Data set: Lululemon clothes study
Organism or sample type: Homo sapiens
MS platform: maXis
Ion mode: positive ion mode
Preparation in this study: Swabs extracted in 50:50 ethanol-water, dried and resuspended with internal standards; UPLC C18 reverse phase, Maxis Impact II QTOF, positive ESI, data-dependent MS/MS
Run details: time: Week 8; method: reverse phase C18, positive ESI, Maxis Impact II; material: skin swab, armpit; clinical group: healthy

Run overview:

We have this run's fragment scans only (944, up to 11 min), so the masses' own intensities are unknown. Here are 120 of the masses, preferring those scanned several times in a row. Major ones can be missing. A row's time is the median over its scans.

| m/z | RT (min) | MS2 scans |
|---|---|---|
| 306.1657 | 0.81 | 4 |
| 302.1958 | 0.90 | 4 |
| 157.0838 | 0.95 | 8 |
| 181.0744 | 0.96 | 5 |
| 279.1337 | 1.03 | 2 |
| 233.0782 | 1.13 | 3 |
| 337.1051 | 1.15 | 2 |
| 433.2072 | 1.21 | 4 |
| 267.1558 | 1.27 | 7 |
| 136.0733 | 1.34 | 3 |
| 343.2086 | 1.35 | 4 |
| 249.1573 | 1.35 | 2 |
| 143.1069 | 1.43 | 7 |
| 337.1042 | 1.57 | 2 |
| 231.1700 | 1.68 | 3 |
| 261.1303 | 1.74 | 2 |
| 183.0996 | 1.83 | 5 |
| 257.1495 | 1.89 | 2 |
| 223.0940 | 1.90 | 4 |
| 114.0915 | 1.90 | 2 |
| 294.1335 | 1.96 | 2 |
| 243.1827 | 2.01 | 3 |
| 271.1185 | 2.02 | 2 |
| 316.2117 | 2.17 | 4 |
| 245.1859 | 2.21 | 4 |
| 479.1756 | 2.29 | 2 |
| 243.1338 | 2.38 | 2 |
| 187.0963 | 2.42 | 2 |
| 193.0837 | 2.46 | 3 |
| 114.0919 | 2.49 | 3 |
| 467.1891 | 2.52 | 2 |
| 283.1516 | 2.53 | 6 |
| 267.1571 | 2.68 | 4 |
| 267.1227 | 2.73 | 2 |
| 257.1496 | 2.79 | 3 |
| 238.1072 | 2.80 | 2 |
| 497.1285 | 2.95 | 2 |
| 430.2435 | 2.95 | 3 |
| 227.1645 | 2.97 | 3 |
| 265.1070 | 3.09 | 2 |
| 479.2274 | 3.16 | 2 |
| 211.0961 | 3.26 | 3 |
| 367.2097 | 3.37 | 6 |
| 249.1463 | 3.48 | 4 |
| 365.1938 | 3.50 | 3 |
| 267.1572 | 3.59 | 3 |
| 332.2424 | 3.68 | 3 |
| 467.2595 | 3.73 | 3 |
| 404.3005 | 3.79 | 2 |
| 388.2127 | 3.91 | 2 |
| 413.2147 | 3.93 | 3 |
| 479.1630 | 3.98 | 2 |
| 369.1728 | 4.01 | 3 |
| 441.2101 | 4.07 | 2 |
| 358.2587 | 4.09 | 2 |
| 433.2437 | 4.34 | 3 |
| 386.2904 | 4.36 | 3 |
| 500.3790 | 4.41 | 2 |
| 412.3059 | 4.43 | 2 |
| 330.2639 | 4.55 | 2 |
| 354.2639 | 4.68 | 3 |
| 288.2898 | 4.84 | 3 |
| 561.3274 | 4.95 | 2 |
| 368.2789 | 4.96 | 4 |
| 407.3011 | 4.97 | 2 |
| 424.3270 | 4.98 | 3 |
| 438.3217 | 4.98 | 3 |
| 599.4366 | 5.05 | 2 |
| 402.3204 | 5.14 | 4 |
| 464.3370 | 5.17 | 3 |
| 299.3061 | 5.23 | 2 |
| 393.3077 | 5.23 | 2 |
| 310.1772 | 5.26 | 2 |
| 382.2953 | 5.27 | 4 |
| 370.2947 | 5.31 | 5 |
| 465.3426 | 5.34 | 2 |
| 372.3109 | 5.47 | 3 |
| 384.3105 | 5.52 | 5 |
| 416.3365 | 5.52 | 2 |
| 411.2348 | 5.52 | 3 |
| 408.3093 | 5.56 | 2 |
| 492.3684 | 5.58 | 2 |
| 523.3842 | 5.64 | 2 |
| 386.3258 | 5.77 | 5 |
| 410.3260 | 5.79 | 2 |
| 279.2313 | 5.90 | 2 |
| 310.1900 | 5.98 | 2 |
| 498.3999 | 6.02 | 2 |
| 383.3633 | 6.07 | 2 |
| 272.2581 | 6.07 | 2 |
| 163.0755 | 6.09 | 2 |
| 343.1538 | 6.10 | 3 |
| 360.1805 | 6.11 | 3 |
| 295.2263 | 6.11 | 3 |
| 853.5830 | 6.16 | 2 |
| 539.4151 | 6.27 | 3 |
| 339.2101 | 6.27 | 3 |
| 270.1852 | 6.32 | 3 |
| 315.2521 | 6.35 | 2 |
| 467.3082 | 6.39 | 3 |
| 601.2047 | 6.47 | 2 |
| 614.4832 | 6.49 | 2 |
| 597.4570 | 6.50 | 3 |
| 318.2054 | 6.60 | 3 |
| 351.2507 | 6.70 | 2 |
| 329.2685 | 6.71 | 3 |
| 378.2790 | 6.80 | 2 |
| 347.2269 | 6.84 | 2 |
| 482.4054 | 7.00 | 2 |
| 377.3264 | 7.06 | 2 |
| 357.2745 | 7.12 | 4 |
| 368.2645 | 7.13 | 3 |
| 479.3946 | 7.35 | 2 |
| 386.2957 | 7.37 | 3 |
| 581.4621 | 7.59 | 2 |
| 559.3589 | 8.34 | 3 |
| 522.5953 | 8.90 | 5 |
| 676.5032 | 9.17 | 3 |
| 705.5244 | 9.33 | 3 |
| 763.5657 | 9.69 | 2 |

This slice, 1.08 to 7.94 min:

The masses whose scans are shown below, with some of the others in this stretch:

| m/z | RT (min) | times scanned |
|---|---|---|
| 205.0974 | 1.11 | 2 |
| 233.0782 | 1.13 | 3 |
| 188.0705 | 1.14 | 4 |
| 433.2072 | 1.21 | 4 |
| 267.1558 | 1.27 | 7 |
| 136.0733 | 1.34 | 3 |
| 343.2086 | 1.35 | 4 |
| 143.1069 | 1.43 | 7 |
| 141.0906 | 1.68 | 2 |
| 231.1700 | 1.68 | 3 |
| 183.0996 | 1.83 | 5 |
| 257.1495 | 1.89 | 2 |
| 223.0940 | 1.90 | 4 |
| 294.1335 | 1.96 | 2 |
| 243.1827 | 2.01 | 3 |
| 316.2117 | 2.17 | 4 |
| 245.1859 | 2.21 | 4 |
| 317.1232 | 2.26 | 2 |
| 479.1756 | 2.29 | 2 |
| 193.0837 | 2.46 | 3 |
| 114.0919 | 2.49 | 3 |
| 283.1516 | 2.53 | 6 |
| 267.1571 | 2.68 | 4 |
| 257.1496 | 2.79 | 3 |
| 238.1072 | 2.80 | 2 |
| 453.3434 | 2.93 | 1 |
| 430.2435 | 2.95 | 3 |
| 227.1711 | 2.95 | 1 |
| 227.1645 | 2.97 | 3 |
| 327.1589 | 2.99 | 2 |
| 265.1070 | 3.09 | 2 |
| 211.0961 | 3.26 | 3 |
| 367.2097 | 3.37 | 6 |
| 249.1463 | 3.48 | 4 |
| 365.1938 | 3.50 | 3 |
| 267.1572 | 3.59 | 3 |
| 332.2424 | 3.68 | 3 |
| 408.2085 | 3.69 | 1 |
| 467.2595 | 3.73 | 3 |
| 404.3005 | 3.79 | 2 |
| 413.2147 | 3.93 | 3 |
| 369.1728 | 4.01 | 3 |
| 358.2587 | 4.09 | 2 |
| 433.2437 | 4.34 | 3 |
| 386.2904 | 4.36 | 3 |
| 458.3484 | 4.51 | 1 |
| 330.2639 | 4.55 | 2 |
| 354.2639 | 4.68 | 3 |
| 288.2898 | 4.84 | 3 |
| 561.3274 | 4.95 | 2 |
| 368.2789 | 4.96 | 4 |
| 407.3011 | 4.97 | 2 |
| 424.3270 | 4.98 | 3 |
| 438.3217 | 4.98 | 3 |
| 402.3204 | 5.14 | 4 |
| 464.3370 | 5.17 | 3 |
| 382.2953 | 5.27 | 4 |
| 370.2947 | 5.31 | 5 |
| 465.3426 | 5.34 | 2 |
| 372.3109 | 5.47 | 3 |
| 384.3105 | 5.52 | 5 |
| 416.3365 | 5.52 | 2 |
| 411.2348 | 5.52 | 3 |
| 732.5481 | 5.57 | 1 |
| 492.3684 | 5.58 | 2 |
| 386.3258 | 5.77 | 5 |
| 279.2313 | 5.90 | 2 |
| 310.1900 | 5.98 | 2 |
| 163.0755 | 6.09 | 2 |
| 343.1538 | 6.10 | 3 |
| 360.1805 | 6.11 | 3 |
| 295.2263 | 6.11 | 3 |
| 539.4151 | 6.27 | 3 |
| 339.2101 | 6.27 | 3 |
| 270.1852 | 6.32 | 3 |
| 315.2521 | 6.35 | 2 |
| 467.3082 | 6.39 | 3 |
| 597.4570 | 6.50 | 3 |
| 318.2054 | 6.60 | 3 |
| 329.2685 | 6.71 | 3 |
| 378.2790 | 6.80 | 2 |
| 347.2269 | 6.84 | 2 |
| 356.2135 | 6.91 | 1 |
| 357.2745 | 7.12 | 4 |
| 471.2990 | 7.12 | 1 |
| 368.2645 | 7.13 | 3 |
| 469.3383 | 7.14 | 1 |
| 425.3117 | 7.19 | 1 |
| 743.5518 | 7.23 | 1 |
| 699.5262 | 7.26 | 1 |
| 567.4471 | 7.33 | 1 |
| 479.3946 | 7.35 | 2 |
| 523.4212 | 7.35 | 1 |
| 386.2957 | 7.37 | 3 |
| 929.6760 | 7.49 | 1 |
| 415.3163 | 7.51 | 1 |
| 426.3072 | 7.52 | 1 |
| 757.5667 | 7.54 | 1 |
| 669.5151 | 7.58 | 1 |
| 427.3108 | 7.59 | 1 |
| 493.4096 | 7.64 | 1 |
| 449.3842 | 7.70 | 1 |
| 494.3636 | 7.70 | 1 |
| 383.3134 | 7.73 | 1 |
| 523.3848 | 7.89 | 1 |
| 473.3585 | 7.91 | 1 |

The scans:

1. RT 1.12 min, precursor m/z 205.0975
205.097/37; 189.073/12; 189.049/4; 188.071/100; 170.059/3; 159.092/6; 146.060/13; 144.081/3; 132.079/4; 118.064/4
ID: Neutral formula C11H12N2O2 ([M+H]+); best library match Tryptophan, SMILES NC(Cc1c[nH]c2ccccc12)C(=O)O. Ambiguous: O=C(O)CNCc1c[nH]c2ccccc12 fits too. Class: Indoles and derivatives.
Peaks:
  118.064: C8H8N+
  132.079: C9H10N+
  144.081: C10H10N+
  146.060: C9H8NO+
  159.092: C10H11N2+
  170.059: C11H8NO+
  188.071: C11H10NO2+
  205.097: C11H13N2O2+ precursor

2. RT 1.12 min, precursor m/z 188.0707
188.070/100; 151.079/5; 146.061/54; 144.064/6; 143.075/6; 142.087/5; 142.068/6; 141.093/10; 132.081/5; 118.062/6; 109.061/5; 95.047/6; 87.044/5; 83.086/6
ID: Appears at about the same time as scan 1, and the two masses fit one molecule, C11H12N2O2, as [M+H]+ there and [M+H-NH3]+ here. That would make the ion C11H10NO2+.
Peaks:
  95.047: C6H7O+
  132.081: C9H10N+
  146.061: C9H8NO+
  188.070: C11H10NO2+ precursor

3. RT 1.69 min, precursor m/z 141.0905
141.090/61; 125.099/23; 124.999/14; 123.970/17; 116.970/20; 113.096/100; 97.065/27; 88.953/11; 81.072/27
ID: Ion formula C8H13O2+; adduct and structure open. (p = 0.92).
Peaks:
  97.065: C6H9O+
  113.096: C7H13O+
  141.090: C8H13O2+ precursor
Ranked candidates for C8H12O2 [M+H]+:
  1,3,3-trimethylcyclopropane-1,2-dicarbaldehyde, CC1(C)C(C=O)C1(C)C=O, p=16%
  2-[(1S)-1-methyl-3-oxocyclopentyl]acetaldehyde, CC1(CC=O)CCC(=O)C1, p=14%
  4-methyl-5-propan-2-ylfuran-3-one, CC1=C(C(C)C)OCC1=O, p=13%
  4,4,5-trimethylcyclopentane-1,3-dione, CC1C(=O)CC(=O)C1(C)C, p=13%
  other, p=44%

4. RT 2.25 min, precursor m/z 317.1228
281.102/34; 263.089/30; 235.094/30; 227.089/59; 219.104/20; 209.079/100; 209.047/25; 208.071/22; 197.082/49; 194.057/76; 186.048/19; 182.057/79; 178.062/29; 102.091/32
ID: Best ion formula, uncertain: C14H21O8+. Possibly formed in the source. (p = 0.68).
Peaks:
  197.082: C10H13O4+
  209.079: C11H13O4+
  219.104: C13H15O3+
  227.089: C11H15O5+
  235.094: C13H15O4+
  263.089: C14H15O5+
  281.102: C14H17O6+

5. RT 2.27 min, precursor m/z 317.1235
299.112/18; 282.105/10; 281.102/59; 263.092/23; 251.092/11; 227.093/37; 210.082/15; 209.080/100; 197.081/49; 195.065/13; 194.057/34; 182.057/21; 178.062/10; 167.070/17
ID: Ion formula C14H21O8+; adduct and structure open. Possibly formed in the source. (p = 0.98).
Peaks:
  167.070: C9H11O3+
  195.065: C10H11O4+
  197.081: C10H13O4+
  209.080: C11H13O4+
  227.093: C11H15O5+
  251.092: C13H15O5+
  263.092: C14H15O5+
  281.102: C14H17O6+
  299.112: C14H19O7+

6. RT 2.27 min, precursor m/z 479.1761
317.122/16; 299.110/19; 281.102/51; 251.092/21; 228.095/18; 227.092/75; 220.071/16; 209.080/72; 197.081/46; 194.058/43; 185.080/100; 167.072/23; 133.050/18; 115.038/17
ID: Tentative: Kelampayoside A (C20H30O13, [M+H]+), O(CC1OC(Oc2cc(OC)c(OC)c(OC)c2)C(O)C(O)C1O)C1OCC(O)(CO)C1O, or a close isomer. Ambiguous: 2-[(3,4,5-trihydroxyoxan-2-yl)oxymethyl]-6-(3,4,5-trimethoxyphenoxy)oxane-3,4,5-triol (COc1cc(OC2OC(COC3OCC(O)C(O)C3O)C(O)C(O)C2O)cc(OC)c1OC) fits too. Compound class: Organic oxygen compounds / Organooxygen compounds.
Peaks:
  115.038: C5H7O3+
  133.050: C5H9O4+
  167.072: C9H11O3+
  185.080: C9H13O4+
  197.081: C10H13O4+
  209.080: C11H13O4+
  227.092: C11H15O5+
  251.092: C13H15O5+
  281.102: C14H17O6+
  299.110: C14H19O7+

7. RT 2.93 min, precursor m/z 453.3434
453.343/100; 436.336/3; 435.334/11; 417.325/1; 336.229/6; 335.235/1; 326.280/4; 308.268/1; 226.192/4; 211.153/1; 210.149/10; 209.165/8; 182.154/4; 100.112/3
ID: Ion formula C24H45N4O4+; adduct and structure open. (p = 0.99). Likely class: Lactams.
Peaks:
  100.112: C6H14N+
  182.154: C11H20NO+
  209.165: C12H21N2O+
  210.149: C12H20NO2+
  226.192: C12H24N3O+
  308.268: C18H34N3O+
  326.280: C18H36N3O2+
  335.235: C19H31N2O3+
  336.229: C18H30N3O3+
  417.325: C24H41N4O2+
  435.334: C24H43N4O3+
  453.343: C24H45N4O4+ precursor

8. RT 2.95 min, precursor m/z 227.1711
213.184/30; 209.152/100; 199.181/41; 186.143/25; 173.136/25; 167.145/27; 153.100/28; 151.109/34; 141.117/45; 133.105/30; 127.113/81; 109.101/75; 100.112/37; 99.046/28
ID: Small ions: 100.112 C6H14N+. No formula scored well. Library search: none.

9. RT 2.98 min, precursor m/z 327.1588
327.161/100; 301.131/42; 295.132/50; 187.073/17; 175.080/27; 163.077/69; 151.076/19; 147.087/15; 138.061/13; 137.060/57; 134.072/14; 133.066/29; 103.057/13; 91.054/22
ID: Ion formula C20H23O4+; adduct and structure open. (p = 0.98).
Peaks:
  91.054: C7H7+
  133.066: C9H9O+
  137.060: C8H9O2+
  151.076: C9H11O2+
  163.077: C10H11O2+
  295.132: C19H19O3+
  327.161: C20H23O4+ precursor

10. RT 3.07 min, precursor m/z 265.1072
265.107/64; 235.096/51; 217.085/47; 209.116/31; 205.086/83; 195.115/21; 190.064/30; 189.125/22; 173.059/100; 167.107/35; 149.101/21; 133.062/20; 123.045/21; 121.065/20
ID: Ion formula C14H17O5+; adduct and structure open. (p = 0.94).
Peaks:
  121.065: C8H9O+
  123.045: C7H7O2+
  167.107: C10H15O2+
  173.059: C11H9O2+
  205.086: C12H13O3+
  209.116: C12H17O3+
  217.085: C13H13O3+
  235.096: C13H15O4+
  265.107: C14H17O5+ precursor
Ranked candidates for C14H16O5 [M+H]+:
  Scytalol D, COc1cc(O)c2c(c1)C(O)C(CC(C)=O)CC2=O, p=8%
  2-(4,5,6-trimethoxy-1H-inden-1-yl)acetic acid, COc1cc2c(c(OC)c1OC)C=CC2CC(=O)O, p=4%
  2-(4,5,7-trimethoxy-1H-inden-1-yl)acetic acid, COc1cc(OC)c2c(c1OC)C=CC2CC(=O)O, p=3%
  other, p=85%

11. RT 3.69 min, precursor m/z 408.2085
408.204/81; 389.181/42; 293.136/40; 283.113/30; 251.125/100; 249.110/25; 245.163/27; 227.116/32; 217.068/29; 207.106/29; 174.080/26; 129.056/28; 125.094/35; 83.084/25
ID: Small ions: 83.084 C6H11+. No formula scored well. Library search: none.

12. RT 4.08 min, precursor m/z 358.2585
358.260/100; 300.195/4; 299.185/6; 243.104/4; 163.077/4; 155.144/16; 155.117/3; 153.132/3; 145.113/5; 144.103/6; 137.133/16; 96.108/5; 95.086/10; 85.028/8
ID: Fragments are those of a acylcarnitine. Mass fits CAR 12:1;O, C19H35NO5, as [M+H]+.
Peaks:
  85.028: C4H5O2+
  95.086: C7H11+
  137.133: C10H17+
  144.103: C7H14NO2+
  155.144: C10H19O+
  163.077: C10H11O2+
  299.185: C16H27O5+
  358.260: C19H36NO5+ precursor

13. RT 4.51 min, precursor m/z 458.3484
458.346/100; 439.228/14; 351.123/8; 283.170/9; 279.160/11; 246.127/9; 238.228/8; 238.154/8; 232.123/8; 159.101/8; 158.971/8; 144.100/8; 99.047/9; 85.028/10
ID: Lipid: CAR 18:1;O2 (C25H47NO6, [M+H]+).
Peaks:
  85.028: C4H5O2+
  144.100: C7H14NO2+
  159.101: C8H15O3+
  458.346: C25H48NO6+ precursor

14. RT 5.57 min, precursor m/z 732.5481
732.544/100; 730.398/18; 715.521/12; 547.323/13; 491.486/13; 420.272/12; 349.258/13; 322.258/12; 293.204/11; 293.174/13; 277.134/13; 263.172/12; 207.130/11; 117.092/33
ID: Best ion formula, uncertain: C36H78NO13+. This ion alone may not settle the call.

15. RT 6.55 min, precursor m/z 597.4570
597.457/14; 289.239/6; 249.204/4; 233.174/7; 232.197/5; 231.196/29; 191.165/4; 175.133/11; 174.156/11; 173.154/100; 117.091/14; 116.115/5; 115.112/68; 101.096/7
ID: Ion formula C31H65O10+; adduct and structure open. (p = 0.92). Likely class: Organooxygen compounds.
Peaks:
  101.096: C6H13O+
  115.112: C7H15O+
  117.091: C6H13O2+
  173.154: C10H21O2+
  175.133: C9H19O3+
  191.165: C10H23O3+
  231.196: C13H27O3+
  233.174: C12H25O4+
  249.204: C13H29O4+
  289.239: C16H33O4+
  597.457: C31H65O10+ precursor

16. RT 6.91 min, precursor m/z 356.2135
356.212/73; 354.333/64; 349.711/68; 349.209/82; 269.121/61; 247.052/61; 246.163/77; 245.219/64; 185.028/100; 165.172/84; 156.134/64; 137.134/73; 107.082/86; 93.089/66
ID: Small ions: 137.134 C10H17+. No formula scored well. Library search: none.

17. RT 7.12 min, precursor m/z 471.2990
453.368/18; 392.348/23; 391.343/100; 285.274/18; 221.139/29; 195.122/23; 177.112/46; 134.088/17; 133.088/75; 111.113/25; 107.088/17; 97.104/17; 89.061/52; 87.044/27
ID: Ion formula C22H47O8S+; adduct and structure open. A better scan would help confirm this.

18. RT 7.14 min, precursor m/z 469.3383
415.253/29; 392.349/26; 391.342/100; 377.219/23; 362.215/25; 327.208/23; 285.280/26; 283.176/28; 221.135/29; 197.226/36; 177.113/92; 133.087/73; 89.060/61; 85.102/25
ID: Small ions: 89.060 C4H9O2+, 85.102 C6H13+. No formula scored well. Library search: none.

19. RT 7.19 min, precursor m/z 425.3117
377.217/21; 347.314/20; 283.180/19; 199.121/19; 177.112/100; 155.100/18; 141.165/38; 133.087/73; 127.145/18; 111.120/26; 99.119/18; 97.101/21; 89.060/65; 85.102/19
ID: Likely formula C21H44O8 ([M+H]+, ion C21H45O8+). (p = 0.74).
Peaks:
  85.102: C6H13+
  89.060: C4H9O2+
  97.101: C7H13+
  99.119: C7H15+
  133.087: C6H13O3+
  141.165: C10H21+
  177.112: C8H17O4+
  347.314: C20H43O4+
Ranked candidates for C21H44O8 [M+H]+:
  CCCCCCCOCCOCCOCCOCCOCCOCCOCCO, p=45%
  CCCCOCCOCCOCCOCCOCC(O)COCCOCCCC, p=11%
  CCCCCCCC(O)COCCOCCOCCOCCOCCOCCO, p=4%
  other, p=40%

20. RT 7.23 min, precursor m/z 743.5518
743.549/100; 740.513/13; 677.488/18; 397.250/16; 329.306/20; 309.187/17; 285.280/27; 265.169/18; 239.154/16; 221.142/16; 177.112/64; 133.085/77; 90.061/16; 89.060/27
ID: Likely formula C38H78O13 ([M+H]+, ion C38H79O13+). (p = 0.74).
Peaks:
  89.060: C4H9O2+
  133.085: C6H13O3+
  177.112: C8H17O4+
  285.280: C18H37O2+
  309.187: C21H25O2+
  329.306: C20H41O3+
  677.488: C36H69O11+
  743.549: C38H79O13+ precursor
Ranked candidates for C38H78O13 [M+H]+:
  CCCCCCCCCCCCCCOCCOCCOCCOCCOCCOCCOCCOCCOCCOCCOCCOCCO, p=20%
  other, p=80%

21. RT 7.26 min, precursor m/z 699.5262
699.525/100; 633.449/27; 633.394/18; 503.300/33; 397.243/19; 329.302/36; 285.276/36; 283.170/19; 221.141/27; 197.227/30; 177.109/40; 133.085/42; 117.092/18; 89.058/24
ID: Best ion formula, uncertain: C36H75O12+. (p = 0.57).
Peaks:
  89.058: C4H9O2+
  117.092: C6H13O2+
  133.085: C6H13O3+
  197.227: C14H29+
  221.141: C10H21O5+
  283.170: C19H23O2+
  285.276: C18H37O2+
  329.302: C20H41O3+
  397.243: C18H37O9+
  699.525: C36H75O12+ precursor
Ranked candidates for C36H74O12 [M+H]+:
  CCCCCCCCCCCCCCOCCOCCOCCOCCOCCOCCOCCOCCOCCOCCOCCO, p=37%
  other, p=63%

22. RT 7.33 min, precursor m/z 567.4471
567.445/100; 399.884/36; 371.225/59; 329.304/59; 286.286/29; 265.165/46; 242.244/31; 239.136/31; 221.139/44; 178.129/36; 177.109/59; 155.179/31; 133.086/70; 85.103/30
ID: Best ion formula, uncertain: C30H63O9+.

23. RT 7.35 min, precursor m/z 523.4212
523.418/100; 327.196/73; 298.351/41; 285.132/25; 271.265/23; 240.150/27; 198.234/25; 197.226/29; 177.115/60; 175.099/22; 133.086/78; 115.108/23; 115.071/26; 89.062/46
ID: Best ion formula, uncertain: C28H59O8+.

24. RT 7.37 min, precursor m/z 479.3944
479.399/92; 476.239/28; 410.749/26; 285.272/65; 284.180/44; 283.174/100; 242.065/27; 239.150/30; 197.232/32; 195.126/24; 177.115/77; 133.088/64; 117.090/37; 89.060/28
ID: Best ion formula, uncertain: C26H55O7+. Much of the strong signal is not assigned to this ion.

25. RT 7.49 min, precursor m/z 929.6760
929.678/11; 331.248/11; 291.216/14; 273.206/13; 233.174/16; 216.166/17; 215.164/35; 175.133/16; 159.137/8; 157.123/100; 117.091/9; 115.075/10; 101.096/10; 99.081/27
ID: Best ion formula, uncertain: C48H97O16+. (p = 0.82).
Peaks:
  99.081: C6H11O+
  101.096: C6H13O+
  115.075: C6H11O2+
  117.091: C6H13O2+
  157.123: C9H17O2+
  159.137: C9H19O2+
  175.133: C9H19O3+
  215.164: C12H23O3+
  233.174: C12H25O4+
  273.206: C15H29O4+
  291.216: C15H31O5+
  331.248: C18H35O5+
  929.678: C48H97O16+ precursor

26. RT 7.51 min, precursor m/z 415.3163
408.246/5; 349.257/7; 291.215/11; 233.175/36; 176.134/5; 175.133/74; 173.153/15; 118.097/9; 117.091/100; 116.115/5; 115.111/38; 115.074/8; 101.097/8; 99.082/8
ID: Ranked ion formulas (unconfirmed): C22H43N2O5+, score 0.35. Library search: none.

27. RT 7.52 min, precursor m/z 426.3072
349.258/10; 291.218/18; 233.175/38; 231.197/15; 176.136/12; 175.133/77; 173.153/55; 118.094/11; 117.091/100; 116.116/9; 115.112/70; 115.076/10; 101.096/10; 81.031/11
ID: Best ion formula, uncertain: C20H44NO8+. (p = 0.82).
Peaks:
  101.096: C6H13O+
  115.076: C6H11O2+
  115.112: C7H15O+
  117.091: C6H13O2+
  173.153: C10H21O2+
  175.133: C9H19O3+
  231.197: C13H27O3+
  233.175: C12H25O4+
  291.218: C15H31O5+
  349.258: C18H37O6+

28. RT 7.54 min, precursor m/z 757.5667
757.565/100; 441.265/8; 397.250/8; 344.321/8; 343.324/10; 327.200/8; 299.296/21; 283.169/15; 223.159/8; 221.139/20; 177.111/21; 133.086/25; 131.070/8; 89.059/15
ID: Best ion formula, uncertain: C39H81O13+. (p = 0.57).
Peaks:
  89.059: C4H9O2+
  131.070: C6H11O3+
  133.086: C6H13O3+
  177.111: C8H17O4+
  221.139: C10H21O5+
  283.169: C19H23O2+
  299.296: C19H39O2+
  327.200: C14H31O8+
  343.324: C21H43O3+
  441.265: C20H41O10+
  757.565: C39H81O13+ precursor
Ranked candidates for C39H80O13 [M+H]+:
  CCCCCCCCCCCCCCCOCCOCCOCCOCCOCCOCCOCCOCCOCCOCCOCCOCCO, p=19%
  CCCCCCCCCCCCCOCCCCOCCOCCOCCOCCOCCOCCOCCOCCOCCOCCOCCO, p=5%
  CCCCCCCCCCCCCOCCC(C)OCCOCCOCCOCCOCCOCCOCCOCCOCCOCCOCCO, p=4%
  CCCCCCCCCCCCCOCC(CC)OCCOCCOCCOCCOCCOCCOCCOCCOCCOCCOCCO, p=3%
  CCCCCCCCCCCCCOC(C)C(C)OCCOCCOCCOCCOCCOCCOCCOCCOCCOCCOCCO, p=3%
  other, p=66%

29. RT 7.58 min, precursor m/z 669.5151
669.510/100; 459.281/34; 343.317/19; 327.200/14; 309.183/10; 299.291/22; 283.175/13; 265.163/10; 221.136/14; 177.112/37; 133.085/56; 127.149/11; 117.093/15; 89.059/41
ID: Best ion formula, uncertain: C35H73O11+. (p = 0.64).
Peaks:
  89.059: C4H9O2+
  127.149: C9H19+
  133.085: C6H13O3+
  177.112: C8H17O4+
  265.163: C12H25O6+
  283.175: C12H27O7+
  309.183: C21H25O2+
  327.200: C14H31O8+
  459.281: C20H43O11+
  669.510: C35H73O11+ precursor
Ranked candidates for C35H72O11 [M+H]+:
  CCCCCCCCCCCCCCCOCCOCCOCCOCCOCCOCCOCCOCCOCCOCCO, p=38%
  other, p=62%

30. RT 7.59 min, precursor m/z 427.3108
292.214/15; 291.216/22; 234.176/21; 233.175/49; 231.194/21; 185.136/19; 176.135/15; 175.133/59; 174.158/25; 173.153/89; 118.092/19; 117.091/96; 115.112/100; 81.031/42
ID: Best ion formula, uncertain: C20H44NO8+. The selected precursor is its M+1 isotope peak. (p = 0.79)

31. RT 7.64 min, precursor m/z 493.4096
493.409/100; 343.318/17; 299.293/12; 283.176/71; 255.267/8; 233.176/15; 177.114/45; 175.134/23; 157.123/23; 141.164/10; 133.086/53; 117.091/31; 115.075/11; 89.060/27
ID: [M+H]+ of C27H56O7; a weak lead is CCCCCCCCCCCCCCCOCCOCCOCCOCCOCCOCCO or something close to it. (p = 0.56). Likely class: Organooxygen compounds.
Peaks:
  115.075: C6H11O2+
  117.091: C6H13O2+
  141.164: C10H21+
  157.123: C9H17O2+
  175.134: C9H19O3+
  233.176: C12H25O4+
  255.267: C17H35O+
  283.176: C12H27O7+
  299.293: C19H39O2+
  343.318: C21H43O3+
  493.409: C27H57O7+ precursor

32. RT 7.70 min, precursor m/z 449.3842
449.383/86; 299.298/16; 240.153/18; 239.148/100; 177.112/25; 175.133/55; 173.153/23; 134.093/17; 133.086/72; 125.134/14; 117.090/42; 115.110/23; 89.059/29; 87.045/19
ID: Likely formula C25H52O6 ([M+H]+, ion C25H53O6+). A better scan would help confirm this. (p = 0.78).
Peaks:
  87.045: C4H7O2+
  117.090: C6H13O2+
  125.134: C9H17+
  173.153: C10H21O2+
  175.133: C9H19O3+
  239.148: C10H23O6+
  299.298: C19H39O2+
  449.383: C25H53O6+ precursor
Ranked candidates for C25H52O6 [M+H]+:
  CCCCCCCCCCCCCCCOCCOCCOCCOCCOCCO, p=28%
  CCCCCCCCCCOCCOCCOCCOCCOCCOCCCCC, p=7%
  CCCCCCCCOCCOCCOCCOCCOCCOCCCCCCC, p=6%
  CCCCCCCCCCOCCOCCOCCOCCOCCOCC(C)CC, p=3%
  other, p=56%

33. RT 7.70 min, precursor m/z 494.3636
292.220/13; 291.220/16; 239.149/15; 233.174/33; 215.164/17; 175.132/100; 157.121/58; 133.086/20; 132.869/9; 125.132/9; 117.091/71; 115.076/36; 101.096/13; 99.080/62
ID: Small ions: 125.132 C9H17+. No formula scored well. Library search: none.

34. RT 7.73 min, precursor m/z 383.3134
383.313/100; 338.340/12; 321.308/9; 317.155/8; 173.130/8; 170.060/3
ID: Best ion formula, uncertain: C21H44NaO4+. This ion alone may not settle the call.

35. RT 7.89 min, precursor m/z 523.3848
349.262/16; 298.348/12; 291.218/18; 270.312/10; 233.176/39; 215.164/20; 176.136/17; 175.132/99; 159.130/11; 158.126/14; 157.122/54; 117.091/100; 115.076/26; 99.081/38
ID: Likely formula C27H54O9 ([M+H]+, ion C27H55O9+). (p = 0.84). Likely class: Organooxygen compounds.
Peaks:
  99.081: C6H11O+
  115.076: C6H11O2+
  117.091: C6H13O2+
  157.122: C9H17O2+
  175.132: C9H19O3+
  215.164: C12H23O3+
  233.176: C12H25O4+
  291.218: C15H31O5+
  349.262: C18H37O6+

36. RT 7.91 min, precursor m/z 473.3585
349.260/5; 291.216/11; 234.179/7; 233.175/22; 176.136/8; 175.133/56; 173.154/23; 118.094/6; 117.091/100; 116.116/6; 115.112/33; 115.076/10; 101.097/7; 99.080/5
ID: Ranked ion formulas (unconfirmed): C25H49N2O6+, score 0.17. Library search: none.

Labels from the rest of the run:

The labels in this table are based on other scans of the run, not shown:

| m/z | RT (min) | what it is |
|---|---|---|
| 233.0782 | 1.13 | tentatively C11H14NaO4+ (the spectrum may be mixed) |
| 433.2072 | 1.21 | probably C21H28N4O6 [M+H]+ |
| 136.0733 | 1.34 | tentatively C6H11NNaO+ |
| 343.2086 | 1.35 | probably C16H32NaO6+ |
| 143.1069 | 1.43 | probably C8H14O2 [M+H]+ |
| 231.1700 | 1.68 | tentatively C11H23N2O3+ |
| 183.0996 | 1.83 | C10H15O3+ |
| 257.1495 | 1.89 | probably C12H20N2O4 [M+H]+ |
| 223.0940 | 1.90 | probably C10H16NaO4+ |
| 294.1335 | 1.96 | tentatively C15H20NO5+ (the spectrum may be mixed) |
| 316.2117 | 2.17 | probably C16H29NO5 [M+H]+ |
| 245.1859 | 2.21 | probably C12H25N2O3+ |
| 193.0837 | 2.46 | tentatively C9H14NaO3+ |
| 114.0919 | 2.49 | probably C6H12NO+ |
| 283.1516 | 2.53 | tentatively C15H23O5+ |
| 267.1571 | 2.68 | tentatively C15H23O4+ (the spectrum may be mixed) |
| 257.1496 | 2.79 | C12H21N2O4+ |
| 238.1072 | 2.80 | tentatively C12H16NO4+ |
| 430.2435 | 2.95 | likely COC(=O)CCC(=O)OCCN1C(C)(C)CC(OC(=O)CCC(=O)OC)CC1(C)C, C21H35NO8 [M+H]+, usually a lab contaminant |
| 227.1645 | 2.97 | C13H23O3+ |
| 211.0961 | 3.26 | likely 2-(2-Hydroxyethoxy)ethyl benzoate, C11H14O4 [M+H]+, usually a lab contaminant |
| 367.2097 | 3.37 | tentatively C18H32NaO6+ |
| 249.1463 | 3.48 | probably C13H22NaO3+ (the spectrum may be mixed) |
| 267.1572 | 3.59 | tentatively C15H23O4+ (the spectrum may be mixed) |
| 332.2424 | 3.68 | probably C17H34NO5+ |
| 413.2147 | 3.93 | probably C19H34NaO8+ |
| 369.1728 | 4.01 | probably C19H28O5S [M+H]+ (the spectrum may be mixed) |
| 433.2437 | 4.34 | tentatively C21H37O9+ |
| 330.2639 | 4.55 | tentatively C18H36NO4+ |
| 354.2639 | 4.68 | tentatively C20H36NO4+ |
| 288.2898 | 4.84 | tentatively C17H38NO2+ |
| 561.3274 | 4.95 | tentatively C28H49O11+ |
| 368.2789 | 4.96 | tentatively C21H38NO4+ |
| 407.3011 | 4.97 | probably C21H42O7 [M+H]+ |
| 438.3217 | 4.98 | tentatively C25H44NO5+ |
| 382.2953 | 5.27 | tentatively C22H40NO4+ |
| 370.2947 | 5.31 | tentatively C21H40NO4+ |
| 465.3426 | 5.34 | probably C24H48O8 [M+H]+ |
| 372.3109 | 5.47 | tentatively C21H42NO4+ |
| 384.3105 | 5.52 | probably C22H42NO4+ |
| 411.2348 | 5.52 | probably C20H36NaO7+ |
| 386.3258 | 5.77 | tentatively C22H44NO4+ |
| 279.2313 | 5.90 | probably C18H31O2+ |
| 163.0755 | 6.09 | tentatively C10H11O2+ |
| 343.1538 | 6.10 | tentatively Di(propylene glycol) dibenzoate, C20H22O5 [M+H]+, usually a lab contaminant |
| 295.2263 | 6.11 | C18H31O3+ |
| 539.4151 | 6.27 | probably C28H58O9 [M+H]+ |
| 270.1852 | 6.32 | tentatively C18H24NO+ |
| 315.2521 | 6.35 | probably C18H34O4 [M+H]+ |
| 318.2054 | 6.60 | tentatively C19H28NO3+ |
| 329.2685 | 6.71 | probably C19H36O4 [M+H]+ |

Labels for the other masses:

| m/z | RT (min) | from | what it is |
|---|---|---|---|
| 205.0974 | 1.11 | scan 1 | putatively Tryptophan or an isomer, C11H12N2O2 [M+H]+ |
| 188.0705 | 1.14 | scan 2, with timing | probably [M+H-NH3]+ of the molecule that gives 205.0974 (putatively Tryptophan or an isomer) |
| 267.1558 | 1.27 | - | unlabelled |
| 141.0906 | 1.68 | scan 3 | C8H13O2+ |
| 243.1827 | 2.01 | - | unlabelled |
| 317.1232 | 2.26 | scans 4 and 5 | tentatively C14H21O8+ |
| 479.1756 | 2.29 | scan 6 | tentatively Kelampayoside A or an isomer, C20H30O13 [M+H]+ |
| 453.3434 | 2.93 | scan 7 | C24H45N4O4+ |
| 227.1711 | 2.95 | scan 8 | unlabelled |
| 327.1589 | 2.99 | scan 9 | C20H23O4+ |
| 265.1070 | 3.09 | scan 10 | C14H17O5+ |
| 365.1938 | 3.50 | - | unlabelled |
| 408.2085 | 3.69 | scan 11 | unlabelled |
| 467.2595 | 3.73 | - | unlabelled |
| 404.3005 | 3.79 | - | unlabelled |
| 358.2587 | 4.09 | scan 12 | CAR 12:1;O, C19H35NO5 [M+H]+ |
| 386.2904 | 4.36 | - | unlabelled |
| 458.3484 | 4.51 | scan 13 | CAR 18:1;O2, C25H47NO6 [M+H]+ |
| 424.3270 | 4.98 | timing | probably [M+NH4]+ of the molecule that gives 407.3011 (C21H42O7) |
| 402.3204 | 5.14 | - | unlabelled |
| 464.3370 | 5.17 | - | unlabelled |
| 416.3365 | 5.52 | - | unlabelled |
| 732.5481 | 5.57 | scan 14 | tentatively C36H78NO13+ |
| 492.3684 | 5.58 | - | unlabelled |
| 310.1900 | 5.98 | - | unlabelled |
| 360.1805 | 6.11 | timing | probably [M+NH4]+ of the molecule that gives 343.1538 (tentatively Di(propylene glycol) dibenzoate), usually a lab contaminant |
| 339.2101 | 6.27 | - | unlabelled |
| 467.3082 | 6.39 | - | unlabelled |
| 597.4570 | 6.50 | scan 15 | C31H65O10+ |
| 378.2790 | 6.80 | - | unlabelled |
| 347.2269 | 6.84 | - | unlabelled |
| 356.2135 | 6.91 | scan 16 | unlabelled |
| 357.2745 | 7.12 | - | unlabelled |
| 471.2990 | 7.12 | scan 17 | probably C22H47O8S+ |
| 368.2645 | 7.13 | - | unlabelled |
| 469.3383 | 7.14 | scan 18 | unlabelled |
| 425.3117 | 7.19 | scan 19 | probably C21H44O8 [M+H]+ |
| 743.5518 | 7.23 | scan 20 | probably C38H78O13 [M+H]+ |
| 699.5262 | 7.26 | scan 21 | tentatively C36H75O12+ |
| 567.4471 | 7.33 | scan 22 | tentatively C30H63O9+, in a PEG-type series, so probably a contaminant |
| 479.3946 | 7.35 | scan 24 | tentatively C26H55O7+ (the spectrum may be mixed), in a PEG-type series, so probably a contaminant |
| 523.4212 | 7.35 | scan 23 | tentatively C28H59O8+, in a PEG-type series, so probably a contaminant |
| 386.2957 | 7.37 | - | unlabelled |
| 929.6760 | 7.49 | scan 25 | tentatively C48H97O16+ |
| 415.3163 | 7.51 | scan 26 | unlabelled |
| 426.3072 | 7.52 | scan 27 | tentatively C20H44NO8+ |
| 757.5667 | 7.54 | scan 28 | tentatively C39H81O13+ |
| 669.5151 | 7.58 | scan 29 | tentatively C35H73O11+ |
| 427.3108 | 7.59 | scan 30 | perhaps an isotope peak of C20H44NO8+ |
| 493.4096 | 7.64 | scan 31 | tentatively CCCCCCCCCCCCCCCOCCOCCOCCOCCOCCOCCO or an isomer, C27H56O7 [M+H]+, usually a lab contaminant |
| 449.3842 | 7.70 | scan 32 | probably C25H52O6 [M+H]+ |
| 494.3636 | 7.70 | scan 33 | unlabelled |
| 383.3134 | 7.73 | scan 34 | tentatively C21H44NaO4+ |
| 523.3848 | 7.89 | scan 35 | probably C27H54O9 [M+H]+ |
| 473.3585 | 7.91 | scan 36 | unlabelled |

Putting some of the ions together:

- At 1.11 min, 2 masses probably come from one molecule, putatively Tryptophan or an isomer (C11H12N2O2): 205.0974 [M+H]+ and 188.0705 [M+H-NH3]+.
- At 4.97 min, 2 masses probably come from one molecule, C21H42O7: 407.3011 [M+H]+ and 424.3270 [M+NH4]+.
- At 6.10 min, 2 masses probably come from one molecule, tentatively Di(propylene glycol) dibenzoate (C20H22O5), usually a lab contaminant: 343.1538 [M+H]+ and 360.1805 [M+NH4]+.